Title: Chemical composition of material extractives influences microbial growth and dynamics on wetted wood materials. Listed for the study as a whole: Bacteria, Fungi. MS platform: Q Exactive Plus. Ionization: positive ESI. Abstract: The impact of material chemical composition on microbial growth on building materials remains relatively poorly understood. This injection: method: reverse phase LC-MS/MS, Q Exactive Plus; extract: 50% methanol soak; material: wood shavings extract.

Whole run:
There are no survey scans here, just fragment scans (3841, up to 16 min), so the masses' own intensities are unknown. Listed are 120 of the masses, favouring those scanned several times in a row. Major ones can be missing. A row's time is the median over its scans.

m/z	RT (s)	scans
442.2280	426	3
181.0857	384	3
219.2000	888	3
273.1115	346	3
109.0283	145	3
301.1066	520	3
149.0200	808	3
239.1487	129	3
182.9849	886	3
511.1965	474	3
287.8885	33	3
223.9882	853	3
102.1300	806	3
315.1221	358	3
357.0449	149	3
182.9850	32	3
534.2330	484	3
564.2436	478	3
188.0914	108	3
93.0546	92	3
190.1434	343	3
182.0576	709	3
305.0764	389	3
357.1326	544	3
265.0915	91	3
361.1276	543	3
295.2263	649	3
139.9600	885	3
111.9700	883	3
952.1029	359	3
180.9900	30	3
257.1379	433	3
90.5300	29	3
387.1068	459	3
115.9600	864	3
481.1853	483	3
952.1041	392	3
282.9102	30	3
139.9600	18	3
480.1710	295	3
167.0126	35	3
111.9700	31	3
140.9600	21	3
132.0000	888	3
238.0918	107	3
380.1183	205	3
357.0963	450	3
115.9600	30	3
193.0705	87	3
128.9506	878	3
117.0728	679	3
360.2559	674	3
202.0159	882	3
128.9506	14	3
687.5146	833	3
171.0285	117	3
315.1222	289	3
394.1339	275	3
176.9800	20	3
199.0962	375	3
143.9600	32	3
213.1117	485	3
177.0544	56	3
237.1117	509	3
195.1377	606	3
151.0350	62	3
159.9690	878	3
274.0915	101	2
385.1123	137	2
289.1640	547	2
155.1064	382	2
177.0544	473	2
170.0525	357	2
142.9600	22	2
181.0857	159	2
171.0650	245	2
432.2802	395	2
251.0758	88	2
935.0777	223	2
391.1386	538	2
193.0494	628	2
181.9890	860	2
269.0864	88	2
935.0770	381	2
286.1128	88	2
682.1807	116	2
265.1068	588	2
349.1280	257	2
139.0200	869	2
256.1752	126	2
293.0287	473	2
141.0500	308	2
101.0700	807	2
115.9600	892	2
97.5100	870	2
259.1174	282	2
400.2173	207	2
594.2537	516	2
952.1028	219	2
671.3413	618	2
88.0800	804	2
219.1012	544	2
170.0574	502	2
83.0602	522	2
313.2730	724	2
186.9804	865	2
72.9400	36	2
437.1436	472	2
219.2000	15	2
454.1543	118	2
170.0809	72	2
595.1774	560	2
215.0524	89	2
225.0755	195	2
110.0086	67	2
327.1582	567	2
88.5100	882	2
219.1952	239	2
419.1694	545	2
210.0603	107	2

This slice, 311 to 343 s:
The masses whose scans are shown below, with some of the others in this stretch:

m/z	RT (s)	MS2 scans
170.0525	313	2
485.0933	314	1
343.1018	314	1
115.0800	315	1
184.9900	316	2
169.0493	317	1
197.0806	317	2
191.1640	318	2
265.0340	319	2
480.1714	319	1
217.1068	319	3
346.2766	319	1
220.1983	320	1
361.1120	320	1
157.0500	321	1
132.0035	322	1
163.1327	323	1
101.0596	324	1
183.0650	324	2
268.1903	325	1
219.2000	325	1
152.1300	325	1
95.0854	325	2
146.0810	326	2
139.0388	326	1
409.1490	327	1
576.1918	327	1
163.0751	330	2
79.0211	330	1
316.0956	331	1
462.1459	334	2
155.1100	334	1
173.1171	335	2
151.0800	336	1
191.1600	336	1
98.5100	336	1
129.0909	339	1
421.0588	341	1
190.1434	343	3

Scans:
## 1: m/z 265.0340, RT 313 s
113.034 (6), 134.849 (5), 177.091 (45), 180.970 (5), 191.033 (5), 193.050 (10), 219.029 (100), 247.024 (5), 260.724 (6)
Composition C12H9O7+; not identified further. (p = 0.92).
Assigned peaks:
  m/z 247.024 C12H7O6+ (H2O lost)
  m/z 219.029 C11H7O5+ (CH2O2 lost)
  m/z 193.050 C10H9O4+ (C2O3 lost)
  m/z 191.033 C10H7O4+ (C2H2O3 lost)

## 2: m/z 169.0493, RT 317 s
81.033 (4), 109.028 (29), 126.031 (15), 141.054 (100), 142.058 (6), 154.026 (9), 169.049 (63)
Likely formula C8H8O4 ([M+H]+, ion C8H9O4+). (p = 0.84).
Assigned peaks:
  m/z 169.049 C8H9O4+ (precursor)
  m/z 141.054 C7H9O3+ (CO lost)
  m/z 126.031 C6H6O3+•
  m/z 109.028 C6H5O2+ (C2H4O2 lost)
  m/z 81.033 C5H5O+ (C3H4O3 lost)

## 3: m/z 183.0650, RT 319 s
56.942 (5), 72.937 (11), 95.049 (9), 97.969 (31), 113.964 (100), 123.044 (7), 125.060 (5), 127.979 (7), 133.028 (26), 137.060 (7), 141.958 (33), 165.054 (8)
Likely formula C9H10O4 ([M+H]+, ion C9H11O4+). Some main peaks are unassigned, so the spectrum may be mixed.

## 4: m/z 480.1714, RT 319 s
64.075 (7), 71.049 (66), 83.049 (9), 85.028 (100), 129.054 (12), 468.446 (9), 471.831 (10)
Likely formula C19H26O13 ([M+NH4]+, ion C19H30NO13+). (p = 0.96). Class: Organooxygen compounds.
Assigned peaks:
  m/z 129.054 C6H9O3+
  m/z 85.028 C4H5O2+
  m/z 83.049 C5H7O+
  m/z 71.049 C4H7O+

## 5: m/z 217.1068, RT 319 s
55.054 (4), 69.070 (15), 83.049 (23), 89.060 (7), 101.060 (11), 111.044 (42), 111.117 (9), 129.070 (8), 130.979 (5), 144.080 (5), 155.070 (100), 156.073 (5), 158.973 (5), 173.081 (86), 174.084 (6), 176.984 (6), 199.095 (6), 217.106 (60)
Composition C10H17O5+; not identified further. (p = 0.99).
Assigned peaks:
  m/z 217.106 C10H17O5+ (precursor)
  m/z 173.081 C8H13O4+ (C2H4O lost)
  m/z 155.070 C8H11O3+ (C2H6O2 lost)
  m/z 111.117 C8H15+ (C2H2O5 lost)
  m/z 111.044 C6H7O2+ (C4H10O3 lost)
  m/z 101.060 C5H9O2+ (C5H8O3 lost)
  m/z 89.060 C4H9O2+ (C6H8O3 lost)
  m/z 83.049 C5H7O+ (C5H10O4 lost)
  m/z 69.070 C5H9+ (C5H8O5 lost)
  m/z 55.054 C4H7+ (C6H10O5 lost)

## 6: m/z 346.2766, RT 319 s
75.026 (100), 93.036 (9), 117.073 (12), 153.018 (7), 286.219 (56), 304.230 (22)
Precursor loses C3H6 to 304.230. Tentative formulas, best first: C19H40NO2S+ 0.27. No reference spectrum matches.

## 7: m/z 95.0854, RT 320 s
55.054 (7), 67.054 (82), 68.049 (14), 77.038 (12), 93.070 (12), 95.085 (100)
Composition C7H11+; not identified further. (p = 0.99).
Assigned peaks:
  m/z 95.085 C7H11+ (precursor)
  m/z 67.054 C5H7+ (C2H4 lost)
  m/z 55.054 C4H7+ (C3H4 lost)

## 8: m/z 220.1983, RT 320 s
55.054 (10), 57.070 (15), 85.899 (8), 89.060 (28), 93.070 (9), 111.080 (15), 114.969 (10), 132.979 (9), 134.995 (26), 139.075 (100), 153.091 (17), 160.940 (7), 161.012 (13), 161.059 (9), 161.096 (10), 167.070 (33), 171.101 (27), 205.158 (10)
No formula scored well. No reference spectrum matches.

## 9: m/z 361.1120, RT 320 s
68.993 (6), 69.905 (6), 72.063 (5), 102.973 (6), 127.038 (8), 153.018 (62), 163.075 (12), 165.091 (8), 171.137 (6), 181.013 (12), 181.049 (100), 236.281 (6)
Precursor loses C6H12O6 to 181.049. Tentative formulas, best first: C15H21O10+ 0.86. Top candidate: [M+H]+ of C15H20O10. Under C15H21O10+: fragments: 181.049 C9H9O4+, 181.013 C8H5O5+, 165.091 C10H13O2+, 163.075 C10H11O2+, 153.018 C7H5O4+, 127.038 C6H7O3+. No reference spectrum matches.

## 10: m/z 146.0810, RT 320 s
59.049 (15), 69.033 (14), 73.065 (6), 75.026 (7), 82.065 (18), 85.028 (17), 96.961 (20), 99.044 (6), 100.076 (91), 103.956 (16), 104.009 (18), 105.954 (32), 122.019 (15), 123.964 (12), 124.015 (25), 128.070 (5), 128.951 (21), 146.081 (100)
Likely formula C6H11NO3 ([M+H]+, ion C6H12NO3+).

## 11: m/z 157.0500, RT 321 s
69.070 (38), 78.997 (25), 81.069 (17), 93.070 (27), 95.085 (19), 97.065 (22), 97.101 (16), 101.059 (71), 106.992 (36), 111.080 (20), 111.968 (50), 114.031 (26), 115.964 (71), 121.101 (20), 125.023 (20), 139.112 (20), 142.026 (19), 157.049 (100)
Ion formula probably C7H9O4+. This ion alone may not settle the call.

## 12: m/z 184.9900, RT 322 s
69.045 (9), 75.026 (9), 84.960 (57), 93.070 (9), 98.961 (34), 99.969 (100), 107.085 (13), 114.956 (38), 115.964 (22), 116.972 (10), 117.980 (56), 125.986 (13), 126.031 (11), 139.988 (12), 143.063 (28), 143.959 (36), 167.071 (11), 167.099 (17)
Reads as inorganic or metal-containing ion. (p = 0.80)

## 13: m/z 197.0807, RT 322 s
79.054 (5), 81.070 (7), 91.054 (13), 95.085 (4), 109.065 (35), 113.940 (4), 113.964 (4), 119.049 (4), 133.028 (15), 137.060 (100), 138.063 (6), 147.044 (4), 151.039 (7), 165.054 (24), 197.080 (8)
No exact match. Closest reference: 1-(2-hydroxy-4,6-dimethoxyphenyl)-2-methoxyethan-1-one, COCC(=O)c1c(O)cc(OC)cc1OC ([M+H]+ 227.0914), shifted by -30.0106 (-CH2O). Ion C10H13O4+, neutral C10H12O4. The link is tentative.
Assigned peaks:
  m/z 197.080 C10H13O4+ (precursor)
  m/z 165.054 C9H9O3+ (CH4O lost)
  m/z 151.039 C8H7O3+ (C2H6O lost)
  m/z 137.060 C8H9O2+ (C2H4O2 lost)
  m/z 133.028 C8H5O2+
  m/z 109.065 C7H9O+ (C3H4O3 lost)
  m/z 91.054 C7H7+ (C3H6O4 lost)
  m/z 81.070 C6H9+ (C4H4O4 lost)
  m/z 79.054 C6H7+ (C4H6O4 lost)

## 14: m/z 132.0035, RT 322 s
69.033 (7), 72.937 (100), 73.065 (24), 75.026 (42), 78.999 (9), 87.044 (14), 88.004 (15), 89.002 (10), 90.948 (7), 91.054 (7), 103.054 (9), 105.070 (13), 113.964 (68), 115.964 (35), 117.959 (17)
No formula scored well. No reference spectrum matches.

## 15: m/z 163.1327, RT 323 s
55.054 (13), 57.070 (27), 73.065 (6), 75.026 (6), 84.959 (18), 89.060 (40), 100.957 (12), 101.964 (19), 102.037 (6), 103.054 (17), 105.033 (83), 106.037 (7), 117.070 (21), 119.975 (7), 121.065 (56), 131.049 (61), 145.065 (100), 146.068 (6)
Likely formula C8H18O3 ([M+H]+, ion C8H19O3+). Some main peaks are unassigned, so the spectrum may be mixed.

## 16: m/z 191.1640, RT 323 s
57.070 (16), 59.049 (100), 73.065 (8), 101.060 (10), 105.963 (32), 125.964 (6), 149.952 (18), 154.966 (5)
Likely formula C10H22O3 ([M+H]+, ion C10H23O3+). (p = 0.82).
Assigned peaks:
  m/z 101.060 C5H9O2+
  m/z 73.065 C4H9O+ (C6H14O2 lost)
  m/z 59.049 C3H7O+ (C7H16O2 lost)
  m/z 57.070 C4H9+ (C6H14O3 lost)
Possible structures for C10H22O3 [M+H]+ (probability):
  0.18 1-(1-butoxypropan-2-yloxy)propan-2-ol, CCCCOCC(C)OCC(C)O
  0.05 2-(2-butoxypropoxy)propan-1-ol, CCCCOC(C)COC(C)CO
  0.77 something else

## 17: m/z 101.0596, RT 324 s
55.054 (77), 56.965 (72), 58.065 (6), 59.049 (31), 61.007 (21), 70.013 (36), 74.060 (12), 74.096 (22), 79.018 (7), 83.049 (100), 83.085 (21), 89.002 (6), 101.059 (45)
Likely formula C5H8O2 ([M+H]+, ion C5H9O2+). (p = 0.96).
Assigned peaks:
  m/z 101.059 C5H9O2+ (precursor)
  m/z 83.049 C5H7O+ (H2O lost)
  m/z 59.049 C3H7O+ (C2H2O lost)
  m/z 55.054 C4H7+ (CH2O2 lost)
Possible structures for C5H8O2 [M+H]+ (probability):
  0.18 Acetylacetone, CC(=O)CC(C)=O
  0.06 3,3-Dimethylacrylic acid, CC(C)=CC(=O)O
  0.05 Glutaraldehyde, O=CCCCC=O
  0.05 Gamma-Valerolactone, CC1CCC(=O)O1
  0.04 4-Oxopentanal, CC(=O)CCC=O
  0.62 something else

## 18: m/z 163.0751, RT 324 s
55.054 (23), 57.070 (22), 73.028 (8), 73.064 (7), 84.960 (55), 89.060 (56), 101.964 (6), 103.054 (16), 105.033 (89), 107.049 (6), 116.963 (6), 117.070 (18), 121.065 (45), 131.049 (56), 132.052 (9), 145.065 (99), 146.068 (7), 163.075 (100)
Composition C10H11O2+; not identified further. Possibly formed in the source. (p = 1.00).
Assigned peaks:
  m/z 163.075 C10H11O2+ (precursor)
  m/z 145.065 C10H9O+ (H2O lost)
  m/z 131.049 C9H7O+ (CH4O lost)
  m/z 121.065 C8H9O+ (C2H2O lost)
  m/z 117.070 C9H9+ (CH2O2 lost)
  m/z 107.049 C7H7O+ (C3H4O lost)
  m/z 105.033 C7H5O+ (C3H6O lost)
  m/z 103.054 C8H7+ (C2H4O2 lost)
  m/z 73.028 C3H5O2+ (C7H6 lost)
  m/z 55.054 C4H7+ (C6H4O2 lost)

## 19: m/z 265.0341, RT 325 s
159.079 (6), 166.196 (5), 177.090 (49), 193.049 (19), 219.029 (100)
Composition C12H9O7+; not identified further. (p = 0.93).
Assigned peaks:
  m/z 219.029 C11H7O5+ (CH2O2 lost)
  m/z 193.049 C10H9O4+ (C2O3 lost)

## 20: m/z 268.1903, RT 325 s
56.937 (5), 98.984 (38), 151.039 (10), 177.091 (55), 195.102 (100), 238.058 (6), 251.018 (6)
Composition C15H26NO3+; not identified further. Some main peaks are unassigned, so the spectrum may be mixed.

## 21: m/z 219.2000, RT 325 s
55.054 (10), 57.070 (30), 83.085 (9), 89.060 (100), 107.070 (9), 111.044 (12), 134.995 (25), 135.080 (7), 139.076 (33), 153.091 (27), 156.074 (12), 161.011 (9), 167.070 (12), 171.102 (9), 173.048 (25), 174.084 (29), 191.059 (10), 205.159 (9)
No formula scored well. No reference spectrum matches.

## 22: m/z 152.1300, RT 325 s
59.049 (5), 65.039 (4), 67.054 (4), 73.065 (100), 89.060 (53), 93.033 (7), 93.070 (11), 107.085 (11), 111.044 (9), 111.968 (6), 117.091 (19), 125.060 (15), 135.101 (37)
Small ions: 107.085 C8H11+, 93.070 C7H9+. No formula scored well. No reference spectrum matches.

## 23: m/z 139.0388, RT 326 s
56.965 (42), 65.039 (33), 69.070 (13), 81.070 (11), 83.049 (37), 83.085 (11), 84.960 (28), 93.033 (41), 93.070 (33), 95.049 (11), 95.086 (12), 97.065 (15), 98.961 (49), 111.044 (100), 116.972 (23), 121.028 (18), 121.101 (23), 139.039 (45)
[M+H]+ of C7H6O3; best candidate, uncertain: 3,4-Dihydroxybenzaldehyde, O=Cc1ccc(O)c(O)c1.

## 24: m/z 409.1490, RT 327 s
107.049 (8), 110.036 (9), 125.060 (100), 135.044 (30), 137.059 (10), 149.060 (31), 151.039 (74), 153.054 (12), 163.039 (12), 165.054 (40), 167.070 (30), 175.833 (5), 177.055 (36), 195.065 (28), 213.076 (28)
Likely formula C20H24O9 ([M+H]+, ion C20H25O9+). (p = 0.87).
Assigned peaks:
  m/z 213.076 C10H13O5+ (C10H12O4 lost)
  m/z 195.065 C10H11O4+
  m/z 177.055 C10H9O3+
  m/z 167.070 C9H11O3+
  m/z 165.054 C9H9O3+
  m/z 163.039 C9H7O3+
  m/z 153.054 C8H9O3+
  m/z 151.039 C8H7O3+
  m/z 149.060 C9H9O2+
  m/z 137.059 C8H9O2+
  m/z 135.044 C8H7O2+
  m/z 125.060 C7H9O2+
  m/z 107.049 C7H7O+
Possible structures for C20H24O9 [M+H]+ (probability):
  0.08 COc1cc(C(=O)C(CO)Oc2ccc(C(O)C(O)CO)cc2OC)ccc1O (in silico)
  0.03 COc1cc(C(O)C(CO)Oc2c(OC)cc(C(=O)CO)cc2OC)ccc1O
  0.89 something else

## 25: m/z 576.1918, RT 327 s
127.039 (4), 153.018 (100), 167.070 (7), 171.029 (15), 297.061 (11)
Likely formula C24H30O15 ([M+NH4]+, ion C24H34NO15+). (p = 0.83).
Assigned peaks:
  m/z 297.061 C13H13O8+
  m/z 171.029 C7H7O5+
  m/z 167.070 C9H11O3+
  m/z 153.018 C7H5O4+
  m/z 127.039 C6H7O3+
Possible structures for C24H30O15 [M+NH4]+ (probability):
  0.09 COc1cc(C(O)C(CO)OC2OC(COC(=O)c3cc(O)c(O)c(O)c3)C(O)C(O)C2O)cc(OC)c1O (in silico)
  0.03 COc1cc(C(O)C(O)CO)cc(OC)c1OC1OC(COC(=O)c2cc(O)c(O)c(O)c2)C(O)C(O)C1O (in silico)
  0.88 something else

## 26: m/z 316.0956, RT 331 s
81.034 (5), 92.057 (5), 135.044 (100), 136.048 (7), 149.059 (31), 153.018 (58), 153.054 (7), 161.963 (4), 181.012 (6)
Small ions: 81.034 C5H5O+. Tentative formulas, best first: C12H18N3O5S+ 0.49. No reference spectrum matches.

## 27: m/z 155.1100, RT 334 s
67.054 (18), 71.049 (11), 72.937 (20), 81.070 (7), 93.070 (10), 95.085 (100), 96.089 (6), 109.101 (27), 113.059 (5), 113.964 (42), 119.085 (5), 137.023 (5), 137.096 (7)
No formula scored well. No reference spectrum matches.

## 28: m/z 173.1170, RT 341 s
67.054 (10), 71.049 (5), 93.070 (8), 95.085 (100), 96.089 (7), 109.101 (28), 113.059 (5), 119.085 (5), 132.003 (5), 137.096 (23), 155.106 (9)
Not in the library, but it fragments like gabapentin (NCC1(CC(=O)O)CCCCC1) offset by +0.9840 = +O -HN. So [M+H]+ of C9H16O3. The formula is firmer than the structure.
Assigned peaks:
  m/z 155.106 C9H15O2+ (H2O lost)
  m/z 137.096 C9H13O+ (2 H2O lost)
  m/z 119.085 C9H11+ (3 H2O lost)
  m/z 109.101 C8H13+ (CH2O2 + H2O lost)
  m/z 95.085 C7H11+ (C2H6O3 lost)
  m/z 93.070 C7H9+
  m/z 71.049 C4H7O+ (C5H10O2 lost)
  m/z 67.054 C5H7+ (C4H10O3 lost)

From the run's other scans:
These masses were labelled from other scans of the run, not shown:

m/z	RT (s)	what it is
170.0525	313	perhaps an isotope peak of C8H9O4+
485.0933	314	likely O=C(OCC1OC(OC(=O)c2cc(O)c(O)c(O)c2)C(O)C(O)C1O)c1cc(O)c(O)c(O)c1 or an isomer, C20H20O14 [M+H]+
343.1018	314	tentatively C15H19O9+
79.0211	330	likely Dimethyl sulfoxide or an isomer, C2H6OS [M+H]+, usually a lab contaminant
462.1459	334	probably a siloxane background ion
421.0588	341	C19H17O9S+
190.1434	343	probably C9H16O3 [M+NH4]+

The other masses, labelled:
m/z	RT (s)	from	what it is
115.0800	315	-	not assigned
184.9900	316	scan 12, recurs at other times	probably an inorganic or metal-containing ion (perhaps background, or a peak's tail)
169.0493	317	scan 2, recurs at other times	probably C8H8O4 [M+H]+ (perhaps background, or a peak's tail)
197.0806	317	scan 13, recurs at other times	probably C10H12O4 [M+H]+ (perhaps background, or a peak's tail)
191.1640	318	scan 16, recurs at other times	probably C10H22O3 [M+H]+ (perhaps background, or a peak's tail)
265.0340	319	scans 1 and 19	C12H9O7+
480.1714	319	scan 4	probably C19H26O13 [M+NH4]+
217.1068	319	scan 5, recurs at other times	C10H17O5+ (perhaps background, or a peak's tail)
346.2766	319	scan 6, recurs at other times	not assigned (perhaps background, or a peak's tail)
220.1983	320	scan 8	not assigned
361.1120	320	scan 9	not assigned
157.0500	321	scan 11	tentatively C7H9O4+
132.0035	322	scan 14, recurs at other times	not assigned (perhaps background, or a peak's tail)
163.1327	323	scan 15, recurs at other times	probably C8H18O3 [M+H]+ (the spectrum may be mixed) (perhaps background, or a peak's tail)
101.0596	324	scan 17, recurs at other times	probably C5H8O2 [M+H]+ (perhaps background, or a peak's tail)
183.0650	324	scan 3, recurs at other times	probably C9H10O4 [M+H]+ (the spectrum may be mixed) (perhaps background, or a peak's tail)
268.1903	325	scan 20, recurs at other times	probably C15H26NO3+ (the spectrum may be mixed) (perhaps background, or a peak's tail)
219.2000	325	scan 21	not assigned
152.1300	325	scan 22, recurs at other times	not assigned (perhaps background, or a peak's tail)
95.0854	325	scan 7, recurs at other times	C7H11+ (perhaps background, or a peak's tail)
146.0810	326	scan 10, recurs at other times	probably C6H11NO3 [M+H]+ (perhaps background, or a peak's tail)
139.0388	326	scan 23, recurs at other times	tentatively 3,4-Dihydroxybenzaldehyde, C7H6O3 [M+H]+ (perhaps background, or a peak's tail)
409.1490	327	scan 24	probably C20H24O9 [M+H]+
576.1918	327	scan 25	probably C24H30O15 [M+NH4]+
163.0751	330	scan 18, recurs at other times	C10H11O2+ (perhaps background, or a peak's tail)
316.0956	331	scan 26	not assigned
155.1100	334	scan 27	not assigned
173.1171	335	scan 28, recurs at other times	probably C9H16O3 [M+H]+ (perhaps background, or a peak's tail)
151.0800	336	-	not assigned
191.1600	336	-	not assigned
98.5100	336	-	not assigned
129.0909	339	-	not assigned